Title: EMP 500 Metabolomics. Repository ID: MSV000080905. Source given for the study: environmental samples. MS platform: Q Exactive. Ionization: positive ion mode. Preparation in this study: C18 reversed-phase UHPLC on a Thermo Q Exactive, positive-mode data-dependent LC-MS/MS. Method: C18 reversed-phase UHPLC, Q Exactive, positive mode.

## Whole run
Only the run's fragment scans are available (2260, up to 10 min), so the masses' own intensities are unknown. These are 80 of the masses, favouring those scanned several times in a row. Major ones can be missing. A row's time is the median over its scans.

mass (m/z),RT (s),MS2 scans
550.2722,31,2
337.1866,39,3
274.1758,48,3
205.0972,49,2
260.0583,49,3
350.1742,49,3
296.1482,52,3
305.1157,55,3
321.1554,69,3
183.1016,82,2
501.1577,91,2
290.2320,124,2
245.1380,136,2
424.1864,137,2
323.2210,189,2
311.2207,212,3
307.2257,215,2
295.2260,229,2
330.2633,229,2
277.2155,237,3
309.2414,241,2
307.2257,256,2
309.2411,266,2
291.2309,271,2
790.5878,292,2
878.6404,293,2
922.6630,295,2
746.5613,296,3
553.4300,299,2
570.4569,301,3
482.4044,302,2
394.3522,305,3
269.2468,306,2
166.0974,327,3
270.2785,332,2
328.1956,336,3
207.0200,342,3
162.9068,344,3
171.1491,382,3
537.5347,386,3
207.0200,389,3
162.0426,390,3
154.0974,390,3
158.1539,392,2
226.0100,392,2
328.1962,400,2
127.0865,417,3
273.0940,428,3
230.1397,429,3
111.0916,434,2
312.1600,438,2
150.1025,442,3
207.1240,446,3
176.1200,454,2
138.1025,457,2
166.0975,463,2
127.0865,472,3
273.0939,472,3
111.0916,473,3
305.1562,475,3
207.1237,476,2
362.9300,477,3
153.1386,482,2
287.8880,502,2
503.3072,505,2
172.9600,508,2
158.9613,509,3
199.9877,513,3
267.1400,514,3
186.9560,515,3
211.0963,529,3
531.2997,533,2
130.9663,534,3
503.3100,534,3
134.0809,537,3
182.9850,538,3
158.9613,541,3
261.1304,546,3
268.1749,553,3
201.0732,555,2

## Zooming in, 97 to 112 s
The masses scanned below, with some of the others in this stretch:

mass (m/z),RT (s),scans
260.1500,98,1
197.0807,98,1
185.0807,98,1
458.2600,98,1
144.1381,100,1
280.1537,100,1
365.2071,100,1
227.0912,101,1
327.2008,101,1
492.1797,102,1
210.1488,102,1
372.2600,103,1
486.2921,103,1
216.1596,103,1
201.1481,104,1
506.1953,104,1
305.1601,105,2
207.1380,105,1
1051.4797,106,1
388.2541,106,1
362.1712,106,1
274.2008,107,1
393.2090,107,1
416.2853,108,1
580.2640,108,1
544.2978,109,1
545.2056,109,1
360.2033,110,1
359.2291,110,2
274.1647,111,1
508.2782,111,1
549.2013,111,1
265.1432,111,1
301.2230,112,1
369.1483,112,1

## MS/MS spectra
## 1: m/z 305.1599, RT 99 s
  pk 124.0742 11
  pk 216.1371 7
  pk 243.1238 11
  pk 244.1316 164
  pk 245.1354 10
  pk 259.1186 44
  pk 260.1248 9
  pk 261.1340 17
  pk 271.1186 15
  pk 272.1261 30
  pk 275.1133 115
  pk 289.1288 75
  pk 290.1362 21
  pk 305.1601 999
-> Ion C15H21N4O3+, likely [M+H]+ of C15H20N4O3; structure open. Confidence 0.96.
Candidates for C15H20N4O3 [M+H]+, with the chance of each:
  COc1cc(Cc2c(C)nc(N)nc2N)cc(OC)c1OC: 0.20
  COc1cc(Nc2cc(N(C)C)ncn2)cc(OC)c1OC: 0.06
  CNc1ncc(Cc2cc(OC)c(OC)c(OC)c2)c(N)n1: 0.06
  not listed: 0.68

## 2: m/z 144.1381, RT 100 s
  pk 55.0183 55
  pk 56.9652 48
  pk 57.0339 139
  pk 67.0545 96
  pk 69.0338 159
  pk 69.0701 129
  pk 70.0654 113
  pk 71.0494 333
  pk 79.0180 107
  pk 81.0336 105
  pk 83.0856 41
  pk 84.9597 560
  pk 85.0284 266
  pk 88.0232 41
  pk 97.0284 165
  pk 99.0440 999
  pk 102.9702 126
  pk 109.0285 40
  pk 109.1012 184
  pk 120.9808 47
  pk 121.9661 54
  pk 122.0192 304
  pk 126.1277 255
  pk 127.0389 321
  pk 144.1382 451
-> Precursor loses H2O to 126.1277, H2O + NH3 to 109.1012. Ion C8H18NO+, likely [M+H]+ of C8H17NO; structure open. Much of the strong signal is not assigned to this ion.

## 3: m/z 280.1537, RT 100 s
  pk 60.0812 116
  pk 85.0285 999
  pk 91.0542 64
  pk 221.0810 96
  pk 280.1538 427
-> Level 2: Phenylacetyl-carnitine | C15H22NO4 | [M]+ | C[N+](C)(C)CC(CC(=O)O)OC(=O)Cc1ccccc1

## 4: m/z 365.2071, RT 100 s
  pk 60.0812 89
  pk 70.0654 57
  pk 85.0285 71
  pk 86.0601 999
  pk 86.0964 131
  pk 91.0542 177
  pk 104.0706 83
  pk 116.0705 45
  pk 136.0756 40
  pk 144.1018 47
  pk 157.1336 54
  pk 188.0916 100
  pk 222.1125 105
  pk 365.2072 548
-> Ion C19H29N2O5+, likely [M+H]+ of C19H28N2O5; structure open. Confidence 0.83.
Candidates for C19H28N2O5 [M+H]+, with the chance of each:
  C[N+](C)(C)CC(CC(=O)[O-])OC(=O)CCCNC(=O)Cc1ccccc1 (in silico): 0.17
  not listed: 0.83

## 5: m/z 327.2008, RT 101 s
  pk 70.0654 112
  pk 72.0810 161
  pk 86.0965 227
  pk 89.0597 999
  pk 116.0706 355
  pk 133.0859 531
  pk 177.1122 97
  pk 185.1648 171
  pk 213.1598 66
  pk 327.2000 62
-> By mass alone: 116.0706 C5H10NO2+, 89.0597 C4H9O2+, 86.0965 C5H12N+, 72.0810 C4H10N+, 70.0654 C4H8N+.

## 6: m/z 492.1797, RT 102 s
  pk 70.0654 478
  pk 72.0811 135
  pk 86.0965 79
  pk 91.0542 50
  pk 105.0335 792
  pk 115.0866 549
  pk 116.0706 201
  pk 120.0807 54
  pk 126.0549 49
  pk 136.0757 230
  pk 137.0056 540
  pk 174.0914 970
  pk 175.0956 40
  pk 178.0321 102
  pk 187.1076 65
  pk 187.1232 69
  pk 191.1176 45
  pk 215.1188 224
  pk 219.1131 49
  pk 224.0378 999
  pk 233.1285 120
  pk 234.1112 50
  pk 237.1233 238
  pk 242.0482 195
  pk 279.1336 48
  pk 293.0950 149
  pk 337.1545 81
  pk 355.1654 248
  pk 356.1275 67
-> By mass alone: 116.0706 C5H10NO2+, 115.0866 C5H11N2O+, 86.0965 C5H12N+, 72.0811 C4H10N+, 70.0654 C4H8N+.

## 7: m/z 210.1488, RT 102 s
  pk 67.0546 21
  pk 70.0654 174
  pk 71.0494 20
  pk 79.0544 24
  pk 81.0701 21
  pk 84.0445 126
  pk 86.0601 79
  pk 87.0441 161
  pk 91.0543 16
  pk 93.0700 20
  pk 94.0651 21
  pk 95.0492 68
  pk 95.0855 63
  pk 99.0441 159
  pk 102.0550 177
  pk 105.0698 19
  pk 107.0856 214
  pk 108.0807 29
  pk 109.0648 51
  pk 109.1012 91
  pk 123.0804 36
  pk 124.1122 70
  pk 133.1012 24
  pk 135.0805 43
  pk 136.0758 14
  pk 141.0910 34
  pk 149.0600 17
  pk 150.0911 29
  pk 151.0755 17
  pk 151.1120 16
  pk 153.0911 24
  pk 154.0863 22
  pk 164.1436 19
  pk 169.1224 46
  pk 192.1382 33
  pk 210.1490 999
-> Composition C12H20NO2+; not identified further. Confidence 0.99.

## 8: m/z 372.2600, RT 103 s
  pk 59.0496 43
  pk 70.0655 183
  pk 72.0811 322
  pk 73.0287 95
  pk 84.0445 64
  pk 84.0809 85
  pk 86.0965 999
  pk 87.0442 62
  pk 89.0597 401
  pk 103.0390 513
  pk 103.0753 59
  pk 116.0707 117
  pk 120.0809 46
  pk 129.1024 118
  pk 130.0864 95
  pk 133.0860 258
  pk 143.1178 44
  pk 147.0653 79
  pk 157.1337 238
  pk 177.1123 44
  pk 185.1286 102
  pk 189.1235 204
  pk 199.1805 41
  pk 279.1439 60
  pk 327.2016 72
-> Best ion formula, uncertain: C16H38NO8+. A better scan would help confirm this. Confidence 0.70.

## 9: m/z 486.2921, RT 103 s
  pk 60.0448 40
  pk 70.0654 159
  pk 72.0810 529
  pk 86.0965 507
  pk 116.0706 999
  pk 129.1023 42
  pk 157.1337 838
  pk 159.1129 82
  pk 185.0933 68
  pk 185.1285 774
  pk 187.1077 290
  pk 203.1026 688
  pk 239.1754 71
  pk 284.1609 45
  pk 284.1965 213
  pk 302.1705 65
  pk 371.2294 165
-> Ion C22H40N5O7+, likely [M+H]+ of C22H39N5O7; structure open. Confidence 0.87.
Candidates for C22H39N5O7 [M+H]+, with the chance of each:
  CC(C)CC(NC(=O)C(C)N)C(=O)NC(C(=O)NC(CO)C(=O)N1CCCC1C(=O)O)C(C)C (in silico): 0.10
  CC(C)CC(NC(=O)C(C)N)C(=O)NC(CO)C(=O)NC(C(=O)N1CCCC1C(=O)O)C(C)C (in silico): 0.05
  not listed: 0.85

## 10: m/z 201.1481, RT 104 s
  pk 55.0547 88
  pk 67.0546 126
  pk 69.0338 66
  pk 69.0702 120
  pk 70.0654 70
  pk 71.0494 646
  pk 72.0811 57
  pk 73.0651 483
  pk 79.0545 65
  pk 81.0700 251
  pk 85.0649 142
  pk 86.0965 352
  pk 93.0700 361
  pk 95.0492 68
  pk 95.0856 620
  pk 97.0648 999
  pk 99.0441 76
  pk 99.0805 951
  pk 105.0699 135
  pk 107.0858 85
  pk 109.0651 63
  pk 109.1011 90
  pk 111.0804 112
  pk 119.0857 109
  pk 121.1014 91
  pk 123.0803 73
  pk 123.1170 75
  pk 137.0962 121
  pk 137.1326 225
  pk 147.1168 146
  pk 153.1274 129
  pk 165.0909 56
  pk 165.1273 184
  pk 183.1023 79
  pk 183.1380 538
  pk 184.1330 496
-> Precursor loses H2O to 183.1380, 2 H2O to 165.1273, 3 H2O to 147.1168, CH2O2 + H2O to 137.1326. By mass alone: 137.1326 C10H17+, 95.0856 C7H11+, 81.0700 C6H9+, 73.0651 C4H9O+, 71.0494 C4H7O+.

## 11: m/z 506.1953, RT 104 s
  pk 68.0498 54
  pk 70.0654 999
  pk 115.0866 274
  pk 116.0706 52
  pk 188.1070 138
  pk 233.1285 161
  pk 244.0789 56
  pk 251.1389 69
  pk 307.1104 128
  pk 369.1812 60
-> Best ion formula, uncertain: C24H32N3O7S+. Another ion of the same compound would help confirm this. Confidence 0.83.

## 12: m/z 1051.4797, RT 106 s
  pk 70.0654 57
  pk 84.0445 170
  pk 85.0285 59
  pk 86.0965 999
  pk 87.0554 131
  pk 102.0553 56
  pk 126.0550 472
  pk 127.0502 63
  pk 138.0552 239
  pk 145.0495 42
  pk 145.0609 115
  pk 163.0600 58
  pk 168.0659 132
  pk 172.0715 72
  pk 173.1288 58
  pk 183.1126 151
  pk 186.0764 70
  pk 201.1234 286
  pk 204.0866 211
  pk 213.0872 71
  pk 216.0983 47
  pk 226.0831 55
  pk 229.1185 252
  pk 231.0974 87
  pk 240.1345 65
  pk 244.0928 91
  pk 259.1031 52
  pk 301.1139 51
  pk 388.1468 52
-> By mass alone: 168.0659 C8H10NO3+, 138.0552 C7H8NO2+, 87.0554 C3H7N2O+, 86.0965 C5H12N+, 84.0445 C4H6NO+.

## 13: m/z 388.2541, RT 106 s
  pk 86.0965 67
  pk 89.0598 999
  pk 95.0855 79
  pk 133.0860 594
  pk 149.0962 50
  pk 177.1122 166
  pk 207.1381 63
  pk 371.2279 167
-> Precursor loses NH3 to 371.2279. [M+NH4]+ of C16H34O9, probably Octaethylene glycol, OCCOCCOCCOCCOCCOCCOCCOCCO. Confidence 0.88. Likely class: Organooxygen compounds.
Candidates for C16H34O9 [M+NH4]+, with the chance of each:
  Octaethylene glycol, OCCOCCOCCOCCOCCOCCOCCOCCO: 0.88
  not listed: 0.12

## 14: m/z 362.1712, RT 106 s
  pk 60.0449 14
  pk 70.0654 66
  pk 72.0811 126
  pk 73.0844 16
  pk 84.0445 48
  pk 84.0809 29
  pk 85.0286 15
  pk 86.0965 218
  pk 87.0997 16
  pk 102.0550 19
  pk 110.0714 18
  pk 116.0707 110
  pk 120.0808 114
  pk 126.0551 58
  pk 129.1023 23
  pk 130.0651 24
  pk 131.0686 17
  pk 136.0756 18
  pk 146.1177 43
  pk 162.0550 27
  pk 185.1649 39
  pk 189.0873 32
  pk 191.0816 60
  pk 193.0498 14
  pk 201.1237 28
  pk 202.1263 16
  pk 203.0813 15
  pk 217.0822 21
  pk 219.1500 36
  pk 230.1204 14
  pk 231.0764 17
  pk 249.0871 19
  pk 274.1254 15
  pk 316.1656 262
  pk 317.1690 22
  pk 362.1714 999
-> Precursor loses CH2O2 to 316.1656. Best ion formula, uncertain: C18H24N3O5+. Another ion of the same compound would help confirm this. Confidence 0.59.

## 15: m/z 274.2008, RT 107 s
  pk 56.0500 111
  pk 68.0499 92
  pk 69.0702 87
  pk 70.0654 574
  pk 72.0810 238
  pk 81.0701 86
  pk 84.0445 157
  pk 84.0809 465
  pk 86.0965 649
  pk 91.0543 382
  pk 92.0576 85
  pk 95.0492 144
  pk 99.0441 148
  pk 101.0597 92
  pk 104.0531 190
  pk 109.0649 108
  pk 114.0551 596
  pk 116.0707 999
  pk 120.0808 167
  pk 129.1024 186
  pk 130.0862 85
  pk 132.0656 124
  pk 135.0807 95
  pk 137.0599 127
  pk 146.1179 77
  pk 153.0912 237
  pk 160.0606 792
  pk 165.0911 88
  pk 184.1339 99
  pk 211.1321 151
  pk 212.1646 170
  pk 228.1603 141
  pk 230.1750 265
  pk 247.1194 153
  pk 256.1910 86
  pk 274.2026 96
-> Precursor loses C2H6O to 228.1603. Best ion formula, uncertain: C14H28NO4+. Confidence 0.80.

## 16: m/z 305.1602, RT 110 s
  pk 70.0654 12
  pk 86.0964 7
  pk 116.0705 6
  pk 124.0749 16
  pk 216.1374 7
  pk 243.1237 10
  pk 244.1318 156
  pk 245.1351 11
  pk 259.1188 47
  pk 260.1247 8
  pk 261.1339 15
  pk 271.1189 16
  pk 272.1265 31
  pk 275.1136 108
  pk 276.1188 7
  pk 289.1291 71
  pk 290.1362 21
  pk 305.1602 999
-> Ion C15H21N4O3+, likely [M+H]+ of C15H20N4O3; structure open. Confidence 0.95.
Candidates for C15H20N4O3 [M+H]+, with the chance of each:
  COc1cc(Cc2c(C)nc(N)nc2N)cc(OC)c1OC: 0.20
  COc1cc(Nc2cc(N(C)C)ncn2)cc(OC)c1OC: 0.06
  CNc1ncc(Cc2cc(OC)c(OC)c(OC)c2)c(N)n1: 0.06
  not listed: 0.68

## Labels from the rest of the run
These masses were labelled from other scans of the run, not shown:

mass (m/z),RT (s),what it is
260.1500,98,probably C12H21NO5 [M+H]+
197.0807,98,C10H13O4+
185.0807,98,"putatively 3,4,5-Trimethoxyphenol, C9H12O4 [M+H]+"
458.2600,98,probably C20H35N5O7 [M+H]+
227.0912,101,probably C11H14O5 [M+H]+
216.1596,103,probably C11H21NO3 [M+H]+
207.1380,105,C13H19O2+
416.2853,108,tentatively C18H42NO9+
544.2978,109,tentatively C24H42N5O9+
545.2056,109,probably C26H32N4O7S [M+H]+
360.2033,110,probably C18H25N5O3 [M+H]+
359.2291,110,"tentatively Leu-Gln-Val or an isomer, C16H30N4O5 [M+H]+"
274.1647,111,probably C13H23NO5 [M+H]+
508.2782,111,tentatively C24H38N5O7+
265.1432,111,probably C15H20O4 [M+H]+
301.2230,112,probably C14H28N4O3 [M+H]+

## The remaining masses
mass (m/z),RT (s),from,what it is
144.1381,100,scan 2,probably C8H17NO [M+H]+ (the spectrum may be mixed)
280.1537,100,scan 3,"putatively Phenylacetyl-carnitine, C15H22NO4 [M]+"
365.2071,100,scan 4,probably C19H28N2O5 [M+H]+
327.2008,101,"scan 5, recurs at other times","unknown (perhaps background, or a peak's tail)"
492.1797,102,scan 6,unknown
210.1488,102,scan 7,C12H20NO2+
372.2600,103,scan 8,tentatively C16H38NO8+
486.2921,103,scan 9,probably C22H39N5O7 [M+H]+
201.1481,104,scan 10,unknown
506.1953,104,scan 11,tentatively C24H32N3O7S+
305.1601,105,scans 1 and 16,probably C15H20N4O3 [M+H]+
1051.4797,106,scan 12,unknown
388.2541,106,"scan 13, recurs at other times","likely Octaethylene glycol, C16H34O9 [M+NH4]+, usually a lab contaminant (perhaps background, or a peak's tail)"
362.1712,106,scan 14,tentatively C18H24N3O5+
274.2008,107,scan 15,tentatively C14H28NO4+
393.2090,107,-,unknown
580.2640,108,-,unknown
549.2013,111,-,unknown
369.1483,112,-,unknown